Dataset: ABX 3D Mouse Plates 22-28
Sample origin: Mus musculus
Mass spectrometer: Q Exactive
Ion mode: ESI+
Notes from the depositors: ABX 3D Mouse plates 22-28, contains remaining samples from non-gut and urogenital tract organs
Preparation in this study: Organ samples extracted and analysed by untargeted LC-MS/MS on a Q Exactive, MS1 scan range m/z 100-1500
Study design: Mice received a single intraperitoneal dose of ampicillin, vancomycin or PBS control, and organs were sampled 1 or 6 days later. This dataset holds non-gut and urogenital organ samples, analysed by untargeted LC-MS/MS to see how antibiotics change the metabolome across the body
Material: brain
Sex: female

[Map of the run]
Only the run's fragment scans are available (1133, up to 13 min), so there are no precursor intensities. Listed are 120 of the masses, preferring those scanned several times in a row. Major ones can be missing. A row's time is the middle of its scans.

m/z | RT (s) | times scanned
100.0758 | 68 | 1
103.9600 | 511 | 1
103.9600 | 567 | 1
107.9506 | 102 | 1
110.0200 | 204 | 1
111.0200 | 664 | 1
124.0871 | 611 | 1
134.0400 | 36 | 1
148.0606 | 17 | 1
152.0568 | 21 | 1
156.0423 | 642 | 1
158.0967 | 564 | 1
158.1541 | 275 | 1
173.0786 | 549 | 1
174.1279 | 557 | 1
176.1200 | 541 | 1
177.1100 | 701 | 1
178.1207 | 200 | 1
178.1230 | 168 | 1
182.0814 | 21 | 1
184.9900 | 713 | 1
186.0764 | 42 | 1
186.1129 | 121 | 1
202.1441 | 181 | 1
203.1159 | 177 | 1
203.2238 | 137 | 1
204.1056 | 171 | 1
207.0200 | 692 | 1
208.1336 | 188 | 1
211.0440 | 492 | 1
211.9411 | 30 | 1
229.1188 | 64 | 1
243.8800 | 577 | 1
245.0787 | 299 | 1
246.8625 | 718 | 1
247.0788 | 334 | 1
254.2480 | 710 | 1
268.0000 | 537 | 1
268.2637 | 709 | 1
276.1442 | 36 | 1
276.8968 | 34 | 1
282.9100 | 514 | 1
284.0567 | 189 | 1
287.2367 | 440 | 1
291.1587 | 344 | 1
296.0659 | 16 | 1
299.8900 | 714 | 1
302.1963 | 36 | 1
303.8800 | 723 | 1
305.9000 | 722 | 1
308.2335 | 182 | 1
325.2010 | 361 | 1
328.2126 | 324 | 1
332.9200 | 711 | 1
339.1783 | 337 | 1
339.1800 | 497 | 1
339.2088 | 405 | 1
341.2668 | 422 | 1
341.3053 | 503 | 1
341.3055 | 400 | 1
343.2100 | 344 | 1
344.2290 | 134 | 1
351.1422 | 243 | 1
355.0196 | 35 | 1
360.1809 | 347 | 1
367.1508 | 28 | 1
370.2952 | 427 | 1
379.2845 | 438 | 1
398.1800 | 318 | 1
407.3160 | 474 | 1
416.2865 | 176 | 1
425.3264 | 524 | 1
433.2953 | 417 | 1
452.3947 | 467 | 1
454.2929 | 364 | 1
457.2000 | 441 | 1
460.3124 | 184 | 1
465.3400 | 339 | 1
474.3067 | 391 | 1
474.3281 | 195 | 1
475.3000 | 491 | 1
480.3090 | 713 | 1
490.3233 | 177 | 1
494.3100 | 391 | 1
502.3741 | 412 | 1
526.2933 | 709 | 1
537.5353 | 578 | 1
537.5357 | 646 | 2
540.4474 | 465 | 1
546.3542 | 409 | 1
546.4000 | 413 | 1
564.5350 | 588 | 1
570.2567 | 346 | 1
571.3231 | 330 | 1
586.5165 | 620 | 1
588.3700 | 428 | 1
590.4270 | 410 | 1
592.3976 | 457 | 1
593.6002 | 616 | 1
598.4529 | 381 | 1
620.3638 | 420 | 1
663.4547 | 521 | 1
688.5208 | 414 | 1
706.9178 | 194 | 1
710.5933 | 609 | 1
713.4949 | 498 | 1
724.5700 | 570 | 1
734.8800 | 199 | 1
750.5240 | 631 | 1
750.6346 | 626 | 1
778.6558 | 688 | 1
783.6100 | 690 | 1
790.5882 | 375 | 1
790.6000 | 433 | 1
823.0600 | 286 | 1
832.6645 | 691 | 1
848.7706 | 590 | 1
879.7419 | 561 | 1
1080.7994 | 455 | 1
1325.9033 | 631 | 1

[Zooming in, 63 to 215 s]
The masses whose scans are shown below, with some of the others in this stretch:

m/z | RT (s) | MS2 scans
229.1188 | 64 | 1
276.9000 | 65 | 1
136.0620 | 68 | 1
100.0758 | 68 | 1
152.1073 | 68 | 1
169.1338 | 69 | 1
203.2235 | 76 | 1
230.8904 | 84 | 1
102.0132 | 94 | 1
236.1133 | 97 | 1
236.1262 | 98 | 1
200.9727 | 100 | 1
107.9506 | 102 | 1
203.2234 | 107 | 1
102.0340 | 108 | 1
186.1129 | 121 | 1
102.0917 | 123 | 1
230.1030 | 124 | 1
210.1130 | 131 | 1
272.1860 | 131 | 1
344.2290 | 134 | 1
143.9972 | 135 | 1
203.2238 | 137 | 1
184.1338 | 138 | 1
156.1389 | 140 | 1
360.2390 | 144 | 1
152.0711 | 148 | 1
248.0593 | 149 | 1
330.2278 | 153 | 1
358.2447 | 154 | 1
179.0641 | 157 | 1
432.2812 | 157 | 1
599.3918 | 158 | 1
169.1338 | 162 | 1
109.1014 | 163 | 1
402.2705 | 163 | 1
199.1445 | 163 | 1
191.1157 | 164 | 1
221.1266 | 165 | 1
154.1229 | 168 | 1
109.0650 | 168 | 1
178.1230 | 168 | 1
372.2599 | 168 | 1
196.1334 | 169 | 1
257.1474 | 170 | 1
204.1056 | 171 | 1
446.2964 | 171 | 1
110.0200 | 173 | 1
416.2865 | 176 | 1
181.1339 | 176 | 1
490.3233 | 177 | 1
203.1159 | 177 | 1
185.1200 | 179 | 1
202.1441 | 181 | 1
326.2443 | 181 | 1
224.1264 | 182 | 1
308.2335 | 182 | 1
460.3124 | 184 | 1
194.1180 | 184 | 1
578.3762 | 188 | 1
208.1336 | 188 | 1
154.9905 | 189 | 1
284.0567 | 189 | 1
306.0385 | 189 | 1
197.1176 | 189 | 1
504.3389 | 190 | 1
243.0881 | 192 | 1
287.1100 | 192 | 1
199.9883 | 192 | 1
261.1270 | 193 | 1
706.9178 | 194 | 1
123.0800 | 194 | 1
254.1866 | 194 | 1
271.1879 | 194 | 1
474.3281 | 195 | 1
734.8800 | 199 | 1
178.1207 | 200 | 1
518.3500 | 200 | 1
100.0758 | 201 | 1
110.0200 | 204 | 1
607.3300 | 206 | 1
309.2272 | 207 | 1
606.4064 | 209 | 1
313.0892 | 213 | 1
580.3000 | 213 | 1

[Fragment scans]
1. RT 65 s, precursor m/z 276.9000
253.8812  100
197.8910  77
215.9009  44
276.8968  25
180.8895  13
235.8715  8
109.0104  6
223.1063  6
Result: Likely inorganic or metal-containing ion. Estimated probability 0.80.

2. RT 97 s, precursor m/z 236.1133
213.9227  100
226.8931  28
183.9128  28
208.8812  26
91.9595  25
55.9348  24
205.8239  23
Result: Tentative composition C9H18NO6+. This ion alone may not settle the call.

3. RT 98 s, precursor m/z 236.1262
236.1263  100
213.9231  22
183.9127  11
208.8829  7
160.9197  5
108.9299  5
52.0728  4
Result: Tentative composition C11H19NNaO3+. This ion alone may not settle the call.

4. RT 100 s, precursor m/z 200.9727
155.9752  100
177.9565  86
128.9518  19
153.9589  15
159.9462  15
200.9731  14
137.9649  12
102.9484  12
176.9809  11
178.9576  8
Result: Likely inorganic or metal-containing ion. Estimated probability 0.80.

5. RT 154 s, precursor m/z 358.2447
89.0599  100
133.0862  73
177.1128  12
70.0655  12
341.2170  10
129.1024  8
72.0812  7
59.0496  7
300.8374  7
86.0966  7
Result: Fragment formulas: 133.0862 C6H13O3+, 89.0599 C4H9O2+. Ion C15H36NO8+, likely [M+NH4]+ of C15H32O8; structure open. Estimated probability 0.97.

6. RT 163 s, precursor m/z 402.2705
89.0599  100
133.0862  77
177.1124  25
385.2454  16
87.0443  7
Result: Fragment formulas: 385.2454 C17H37O9+, 177.1124 C8H17O4+, 133.0862 C6H13O3+, 89.0599 C4H9O2+. Ion C17H40NO9+, likely [M+NH4]+ of C17H36O9; structure open. Estimated probability 0.98. Class: Organooxygen compounds.
Ranked candidates for C17H36O9 [M+NH4]+:
23% COCCOCCOCCOCCOCCOCCOCCOCCO
6% OCCOCCOCCOCCCOCCOCCOCCOCCO (in silico)
3% OCCOCCOCCCOCCOCCOCCOCCOCCO (in silico)
68% none of these

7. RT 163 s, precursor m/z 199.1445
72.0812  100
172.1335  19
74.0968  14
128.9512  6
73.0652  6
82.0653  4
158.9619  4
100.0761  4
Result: Fragment formulas: 172.1335 C9H18NO2+, 74.0968 C4H12N+, 73.0652 C4H9O+, 72.0812 C4H10N+. Ion C10H19N2O2+, likely [M+H]+ of C10H18N2O2; structure open. Estimated probability 0.76.

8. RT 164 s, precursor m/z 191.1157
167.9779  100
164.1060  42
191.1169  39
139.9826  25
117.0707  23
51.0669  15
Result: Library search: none. No confident formula. Losses from the precursor: HCN to 164.1060.

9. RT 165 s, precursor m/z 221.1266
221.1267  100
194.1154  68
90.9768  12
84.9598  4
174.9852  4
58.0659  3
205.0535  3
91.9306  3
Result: Elutes with scan 7, and the two masses fit one molecule, C10H18N2O2, as [M+H]+ there and [M+Na]+ here. That would make the ion C10H18N2NaO2+.

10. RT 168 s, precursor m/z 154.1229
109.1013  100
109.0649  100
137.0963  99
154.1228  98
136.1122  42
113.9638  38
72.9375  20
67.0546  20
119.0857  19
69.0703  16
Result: Assigned product ions: 137.0963 C9H13O+, 109.1013 C8H13+, 109.0649 C7H9O+. Ion formula C9H16NO+; adduct and structure open. Estimated probability 0.99.

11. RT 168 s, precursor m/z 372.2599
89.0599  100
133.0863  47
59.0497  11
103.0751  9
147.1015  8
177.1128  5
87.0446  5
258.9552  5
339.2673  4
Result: Assigned product ions: 177.1128 C8H17O4+, 147.1015 C7H15O3+, 133.0863 C6H13O3+, 103.0751 C5H11O2+, 89.0599 C4H9O2+, 59.0497 C3H7O+. Ion C16H38NO8+, likely [M+NH4]+ of C16H34O8; structure open. Estimated probability 0.98. Class: Organooxygen compounds.
Ranked candidates for C16H34O8 [M+NH4]+:
8% COCCOCCOCCOCCOCCOCCOCCOC
6% CC(O)COC(C)COCCOCCOCCOCCOCCO (in silico)
4% OCCCOCCOCCOCCOCCOCCOCCCO
82% none of these

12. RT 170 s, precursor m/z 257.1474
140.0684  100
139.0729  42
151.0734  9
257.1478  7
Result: Ion formula C10H22N2NaO4+; adduct and structure open. Estimated probability 0.97. Class: Carboxylic acids and derivatives.

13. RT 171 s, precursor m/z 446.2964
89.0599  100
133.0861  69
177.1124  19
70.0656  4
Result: Fragments: 177.1124 C8H17O4+, 133.0861 C6H13O3+, 89.0599 C4H9O2+. Ion C19H44NO10+, likely [M+NH4]+ of C19H40O10; structure open. Estimated probability 0.99. Class: Organooxygen compounds.

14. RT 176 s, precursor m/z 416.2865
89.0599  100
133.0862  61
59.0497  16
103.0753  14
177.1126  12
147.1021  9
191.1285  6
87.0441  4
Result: Fragments: 133.0862 C6H13O3+, 89.0599 C4H9O2+, 59.0497 C3H7O+. Ion C18H42NO9+, likely [M+NH4]+ of C18H38O9; structure open. Estimated probability 0.99. Class: Organooxygen compounds.
Ranked candidates for C18H38O9 [M+NH4]+:
13% CC(O)COC(C)COCCOCCOCCOCCOCCOCCO (in silico)
5% COCCOCCOCCOCCOCCOCCOCCOCCCO
5% COCCOCCOCCOCCOCCOCCOCCOCCOC
3% CC(CO)OCC(C)OCCOCCOCCOCCOCCOCCO (in silico)
74% none of these

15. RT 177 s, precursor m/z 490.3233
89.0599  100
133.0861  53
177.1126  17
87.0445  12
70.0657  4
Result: Peaks explained: 177.1126 C8H17O4+, 133.0861 C6H13O3+, 89.0599 C4H9O2+. Ion C21H48NO11+, likely [M+NH4]+ of C21H44O11; structure open. Estimated probability 0.99. Class: Organooxygen compounds.

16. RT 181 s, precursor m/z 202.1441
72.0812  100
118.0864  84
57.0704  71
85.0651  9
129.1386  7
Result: Ion C10H20NO3+, likely [M+H]+ of C10H19NO3; structure open. Estimated probability 0.99. Class: Carboxylic acids and derivatives.
Ranked candidates for C10H19NO3 [M+H]+:
7% 3-methyl-2-(2-methylbutanoylamino)butanoic acid, CCC(C)C(=O)NC(C(=O)O)C(C)C (in silico)
4% CC(C)CC(=O)NC(C(=O)O)C(C)C
89% none of these

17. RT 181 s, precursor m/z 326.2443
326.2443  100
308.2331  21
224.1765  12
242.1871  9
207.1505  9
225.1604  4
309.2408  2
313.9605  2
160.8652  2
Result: Peaks explained: 308.2331 C17H30N3O2+, 242.1871 C12H24N3O2+, 225.1604 C12H21N2O2+, 224.1765 C12H22N3O+, 207.1505 C12H19N2O+. Ion C17H32N3O3+, likely [M+H]+ of C17H31N3O3; structure open. Estimated probability 0.73.

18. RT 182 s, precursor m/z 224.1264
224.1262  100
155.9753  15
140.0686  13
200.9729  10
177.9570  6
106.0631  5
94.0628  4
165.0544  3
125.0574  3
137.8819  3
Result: Elutes with scan 16, and the two masses fit one molecule, C10H19NO3, as [M+H]+ there and [M+Na]+ here. That would make the ion C10H19NNaO3+.

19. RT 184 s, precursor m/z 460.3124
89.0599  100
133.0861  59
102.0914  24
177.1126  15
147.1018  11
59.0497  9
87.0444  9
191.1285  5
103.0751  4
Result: Assigned product ions: 177.1126 C8H17O4+, 133.0861 C6H13O3+, 89.0599 C4H9O2+. Ion formula C20H46NO10+; adduct and structure open. Estimated probability 1.00.

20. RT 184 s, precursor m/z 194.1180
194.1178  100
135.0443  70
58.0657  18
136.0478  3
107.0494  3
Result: Fragments: 135.0443 C8H7O2+, 107.0494 C7H7O+, 58.0657 C3H8N+. Tentatively (4-carboxyphenyl)methyl-trimethylazanium, C[N+](C)(C)Cc1ccc(C(=O)O)cc1 (C11H16NO2, [M]+). Estimated probability 0.58.
Ranked candidates for C11H16NO2 [M]+:
58% (4-carboxyphenyl)methyl-trimethylazanium, C[N+](C)(C)Cc1ccc(C(=O)O)cc1
6% (3-carboxyphenyl)methyl-trimethylazanium, C[N+](C)(C)Cc1cccc(C(=O)O)c1
36% none of these

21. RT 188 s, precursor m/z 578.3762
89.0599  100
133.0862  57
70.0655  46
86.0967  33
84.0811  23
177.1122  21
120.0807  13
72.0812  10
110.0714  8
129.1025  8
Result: Ion formula C25H56NO13+; adduct and structure open. Estimated probability 0.93. Class: Organooxygen compounds. This scan alone may not settle the call.

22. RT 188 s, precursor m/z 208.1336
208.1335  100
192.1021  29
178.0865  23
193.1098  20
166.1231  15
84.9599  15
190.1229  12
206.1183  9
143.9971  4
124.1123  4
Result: Fragments: 192.1021 C11H14NO2+, 190.1229 C12H16NO+, 178.0865 C10H12NO2+, 166.1231 C10H16NO+. Ion formula C12H18NO2+; adduct and structure open. Estimated probability 0.99.

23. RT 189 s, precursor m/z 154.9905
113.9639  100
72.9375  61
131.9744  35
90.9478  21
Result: Likely inorganic or metal-containing ion. Estimated probability 0.80.

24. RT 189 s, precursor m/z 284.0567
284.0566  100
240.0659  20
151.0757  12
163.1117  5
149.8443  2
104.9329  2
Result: Tentative composition C10H15NNaO5S+. This ion alone may not settle the call. Estimated probability 0.73.

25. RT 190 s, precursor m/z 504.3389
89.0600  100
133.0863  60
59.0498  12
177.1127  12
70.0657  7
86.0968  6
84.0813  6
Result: Assigned product ions: 177.1127 C8H17O4+, 133.0863 C6H13O3+, 89.0600 C4H9O2+, 59.0498 C3H7O+. Ion C22H50NO11+, likely [M+NH4]+ of C22H46O11; structure open. Estimated probability 0.97. Class: Organooxygen compounds.
Ranked candidates for C22H46O11 [M+NH4]+:
8% CC(O)COC(C)COCCOCCOCCOCCOCCOCCOCCOCCO (in silico)
8% COCCOCCOCCOCCOCCOCCOCCOCCOCCOCCOC
3% COCCOCCOCCOCCOCCOCCOCCOCCOCCOCCCO
81% none of these

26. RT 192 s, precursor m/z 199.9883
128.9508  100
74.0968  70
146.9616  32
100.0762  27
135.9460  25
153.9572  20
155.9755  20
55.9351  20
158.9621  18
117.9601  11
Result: Likely inorganic or metal-containing ion. Estimated probability 0.80.

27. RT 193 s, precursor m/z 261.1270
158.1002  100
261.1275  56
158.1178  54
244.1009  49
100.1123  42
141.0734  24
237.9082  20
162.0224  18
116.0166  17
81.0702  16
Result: Assigned ions: 244.1009 C11H18NO3S+, 162.0224 C5H8NO3S+, 158.1178 C8H16NO2+, 158.1002 C8H16NS+, 141.0734 C8H13S+, 100.1123 C6H14N+. Tentatively 2-[(2-pentyl-1,3-thiazolidine-4-carbonyl)amino]acetic acid, CCCCCC1NC(C(=O)NCC(=O)O)CS1 or a related isomer (C11H20N2O3S, [M+H]+). Estimated probability 0.66.

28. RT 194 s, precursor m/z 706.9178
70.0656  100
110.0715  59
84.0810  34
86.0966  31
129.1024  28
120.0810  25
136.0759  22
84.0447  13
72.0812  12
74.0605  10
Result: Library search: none. No confident formula. By mass alone: 129.1024 C6H13N2O+, 110.0715 C5H8N3+, 86.0966 C5H12N+, 84.0810 C5H10N+, 70.0656 C4H8N+. Often a marker: 110.0715 (histidine immonium), 86.0966 (leucine or isoleucine immonium), 84.0810 (lysine or pipecolate immonium); isomers are possible.

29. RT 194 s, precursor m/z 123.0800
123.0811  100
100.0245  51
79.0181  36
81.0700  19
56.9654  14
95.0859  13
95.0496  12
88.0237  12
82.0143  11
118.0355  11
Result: Assigned product ions: 95.0859 C7H11+, 81.0700 C6H9+, 79.0181 C5H3O+. Ion C8H11O+, likely [M+H]+ of C8H10O; structure open.

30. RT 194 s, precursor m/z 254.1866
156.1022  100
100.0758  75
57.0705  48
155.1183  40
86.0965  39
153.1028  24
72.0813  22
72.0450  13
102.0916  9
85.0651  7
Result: Tentative composition C13H24N3O2+. This ion alone may not settle the call. Estimated probability 0.55.

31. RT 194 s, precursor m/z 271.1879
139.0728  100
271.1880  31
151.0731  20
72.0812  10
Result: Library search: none. No confident formula. By mass alone: 72.0812 C4H10N+.

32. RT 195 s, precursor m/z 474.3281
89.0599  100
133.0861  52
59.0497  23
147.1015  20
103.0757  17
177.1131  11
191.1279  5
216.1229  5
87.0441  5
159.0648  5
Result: Assigned product ions: 133.0861 C6H13O3+, 89.0599 C4H9O2+, 59.0497 C3H7O+. Ion C21H48NO10+, likely [M+NH4]+ of C21H44O10; structure open. Estimated probability 0.98. Class: Organooxygen compounds.
Ranked candidates for C21H44O10 [M+NH4]+:
12% CCOCCOCCOCCOCCOCCOCCOCCOCCOCCOC
88% none of these

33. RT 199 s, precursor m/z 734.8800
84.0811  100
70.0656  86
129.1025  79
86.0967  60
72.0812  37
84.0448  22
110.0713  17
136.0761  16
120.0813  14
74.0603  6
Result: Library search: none. No confident formula. By mass alone: 129.1025 C6H13N2O+, 86.0967 C5H12N+, 84.0811 C5H10N+, 72.0812 C4H10N+, 70.0656 C4H8N+. Often a marker: 86.0967 (leucine or isoleucine immonium), 84.0811 (lysine or pipecolate immonium), 70.0656 (proline immonium); isomers are possible.

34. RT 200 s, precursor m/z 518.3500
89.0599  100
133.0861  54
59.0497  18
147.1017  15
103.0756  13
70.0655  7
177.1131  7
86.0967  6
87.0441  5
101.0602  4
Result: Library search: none. Formula candidates: C30H48NO6+, score 0.20. By mass alone: 147.1017 C7H15O3+, 133.0861 C6H13O3+, 103.0756 C5H11O2+, 89.0599 C4H9O2+, 59.0497 C3H7O+. Often a marker: 133.0861 (polyethylene glycol unit), 89.0599 (polyethylene glycol unit); isomers are possible.

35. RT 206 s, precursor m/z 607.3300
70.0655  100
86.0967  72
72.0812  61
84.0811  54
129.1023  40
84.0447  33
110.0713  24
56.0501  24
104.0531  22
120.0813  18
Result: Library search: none. No confident formula. By mass alone: 129.1023 C6H13N2O+, 86.0967 C5H12N+, 84.0811 C5H10N+, 72.0812 C4H10N+, 70.0655 C4H8N+. Often a marker: 86.0967 (leucine or isoleucine immonium), 84.0811 (lysine or pipecolate immonium), 70.0655 (proline immonium); isomers are possible.

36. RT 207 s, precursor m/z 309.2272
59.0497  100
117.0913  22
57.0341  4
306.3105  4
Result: Fragment formulas: 117.0913 C6H13O2+, 59.0497 C3H7O+. Ion C15H33O6+, likely [M+H]+ of C15H32O6; structure open. Estimated probability 1.00.
Ranked candidates for C15H32O6 [M+H]+:
28% PPG (5), CC(O)COC(C)COC(C)COC(C)COC(C)CO
8% CC(O)COCC(C)OC(C)COCC(C)OC(C)CO
4% CC(O)COC(C)COCC(C)OCC(C)OCC(C)O
3% OCCCOCCCOCCCOCCCOCCCO
57% none of these

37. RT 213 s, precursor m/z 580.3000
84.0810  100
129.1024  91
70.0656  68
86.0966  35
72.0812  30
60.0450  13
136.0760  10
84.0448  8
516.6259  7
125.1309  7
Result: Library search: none. No confident formula. By mass alone: 129.1024 C6H13N2O+, 86.0966 C5H12N+, 84.0810 C5H10N+, 72.0812 C4H10N+, 70.0656 C4H8N+. Often a marker: 86.0966 (leucine or isoleucine immonium), 84.0810 (lysine or pipecolate immonium), 70.0656 (proline immonium); isomers are possible.

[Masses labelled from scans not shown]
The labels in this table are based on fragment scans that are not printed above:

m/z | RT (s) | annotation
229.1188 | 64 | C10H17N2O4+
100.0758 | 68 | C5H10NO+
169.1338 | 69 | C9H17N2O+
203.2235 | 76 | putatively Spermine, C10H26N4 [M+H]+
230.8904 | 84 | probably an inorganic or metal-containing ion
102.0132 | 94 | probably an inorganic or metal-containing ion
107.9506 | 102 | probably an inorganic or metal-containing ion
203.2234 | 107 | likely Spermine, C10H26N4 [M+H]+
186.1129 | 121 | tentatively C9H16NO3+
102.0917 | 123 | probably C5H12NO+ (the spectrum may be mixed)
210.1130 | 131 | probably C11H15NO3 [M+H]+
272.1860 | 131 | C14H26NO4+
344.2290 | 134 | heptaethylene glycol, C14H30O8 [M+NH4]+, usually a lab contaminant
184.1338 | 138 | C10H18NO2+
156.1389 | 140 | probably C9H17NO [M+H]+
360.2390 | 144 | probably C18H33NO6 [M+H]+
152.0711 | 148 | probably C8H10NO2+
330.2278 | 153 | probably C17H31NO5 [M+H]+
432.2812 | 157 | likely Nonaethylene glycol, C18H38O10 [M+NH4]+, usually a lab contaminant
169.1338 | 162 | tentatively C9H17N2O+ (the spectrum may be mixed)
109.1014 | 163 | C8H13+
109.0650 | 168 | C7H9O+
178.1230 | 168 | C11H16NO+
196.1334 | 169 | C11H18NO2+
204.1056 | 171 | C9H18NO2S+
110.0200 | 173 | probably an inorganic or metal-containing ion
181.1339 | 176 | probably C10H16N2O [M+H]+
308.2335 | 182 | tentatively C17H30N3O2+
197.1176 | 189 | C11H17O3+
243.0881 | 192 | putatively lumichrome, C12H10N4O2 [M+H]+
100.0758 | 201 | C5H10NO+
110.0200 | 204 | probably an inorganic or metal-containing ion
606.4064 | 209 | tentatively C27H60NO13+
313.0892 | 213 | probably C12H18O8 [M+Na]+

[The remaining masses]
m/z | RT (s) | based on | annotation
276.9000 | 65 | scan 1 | probably an inorganic or metal-containing ion
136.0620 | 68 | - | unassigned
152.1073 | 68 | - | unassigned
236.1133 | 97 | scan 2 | tentatively C9H18NO6+
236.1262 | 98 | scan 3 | tentatively C11H19NNaO3+
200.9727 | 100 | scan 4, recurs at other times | probably an inorganic or metal-containing ion (perhaps background, or a peak's tail)
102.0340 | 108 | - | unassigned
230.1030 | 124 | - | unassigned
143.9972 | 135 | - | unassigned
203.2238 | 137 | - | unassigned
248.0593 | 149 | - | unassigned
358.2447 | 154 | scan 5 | probably C15H32O8 [M+NH4]+
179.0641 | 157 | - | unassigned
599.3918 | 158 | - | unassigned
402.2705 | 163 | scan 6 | probably C17H36O9 [M+NH4]+
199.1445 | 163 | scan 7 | probably C10H18N2O2 [M+H]+
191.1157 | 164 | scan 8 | unassigned
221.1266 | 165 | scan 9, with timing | probably [M+Na]+ of the molecule that gives 199.1445 (C10H18N2O2)
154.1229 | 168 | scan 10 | C9H16NO+
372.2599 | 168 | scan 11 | probably C16H34O8 [M+NH4]+
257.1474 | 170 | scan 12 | C10H22N2NaO4+
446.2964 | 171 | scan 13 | probably C19H40O10 [M+NH4]+
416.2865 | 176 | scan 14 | probably C18H38O9 [M+NH4]+
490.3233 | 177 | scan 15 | probably C21H44O11 [M+NH4]+
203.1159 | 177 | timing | probably [M+Na]+ of the molecule that gives 181.1339 (C10H16N2O)
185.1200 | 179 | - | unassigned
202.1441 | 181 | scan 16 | probably C10H19NO3 [M+H]+
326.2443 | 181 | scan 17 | probably C17H31N3O3 [M+H]+
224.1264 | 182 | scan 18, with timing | probably [M+Na]+ of the molecule that gives 202.1441 (C10H19NO3)
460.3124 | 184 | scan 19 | C20H46NO10+
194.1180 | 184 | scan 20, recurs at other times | tentatively (4-carboxyphenyl)methyl-trimethylazanium, C11H16NO2 [M]+, usually a lab contaminant (perhaps background, or a peak's tail)
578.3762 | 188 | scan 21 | probably C25H56NO13+
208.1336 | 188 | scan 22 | C12H18NO2+
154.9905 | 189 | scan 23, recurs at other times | probably an inorganic or metal-containing ion (perhaps background, or a peak's tail)
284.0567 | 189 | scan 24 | tentatively C10H15NNaO5S+
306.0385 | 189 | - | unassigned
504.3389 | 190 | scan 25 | probably C22H46O11 [M+NH4]+
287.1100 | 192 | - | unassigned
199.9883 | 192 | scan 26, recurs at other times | probably an inorganic or metal-containing ion (perhaps background, or a peak's tail)
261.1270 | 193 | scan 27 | tentatively 2-[(2-pentyl-1,3-thiazolidine-4-carbonyl)amino]acetic acid or an isomer, C11H20N2O3S [M+H]+
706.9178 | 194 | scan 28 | unassigned
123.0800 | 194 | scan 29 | probably C8H10O [M+H]+
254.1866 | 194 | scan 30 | tentatively C13H24N3O2+
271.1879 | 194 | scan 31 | unassigned
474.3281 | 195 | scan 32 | probably C21H44O10 [M+NH4]+
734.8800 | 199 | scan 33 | unassigned
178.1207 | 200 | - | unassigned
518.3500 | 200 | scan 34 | unassigned
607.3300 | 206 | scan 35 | unassigned
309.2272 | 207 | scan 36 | probably C15H32O6 [M+H]+
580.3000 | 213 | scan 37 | unassigned

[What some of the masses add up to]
- At 163 s, 2 masses probably come from one molecule, C10H18N2O2: 199.1445 [M+H]+ and 221.1266 [M+Na]+.
- At 176 s, 2 masses probably come from one molecule, C10H16N2O: 181.1339 [M+H]+ and 203.1159 [M+Na]+.
- At 181 s, 2 masses probably come from one molecule, C10H19NO3: 202.1441 [M+H]+ and 224.1264 [M+Na]+.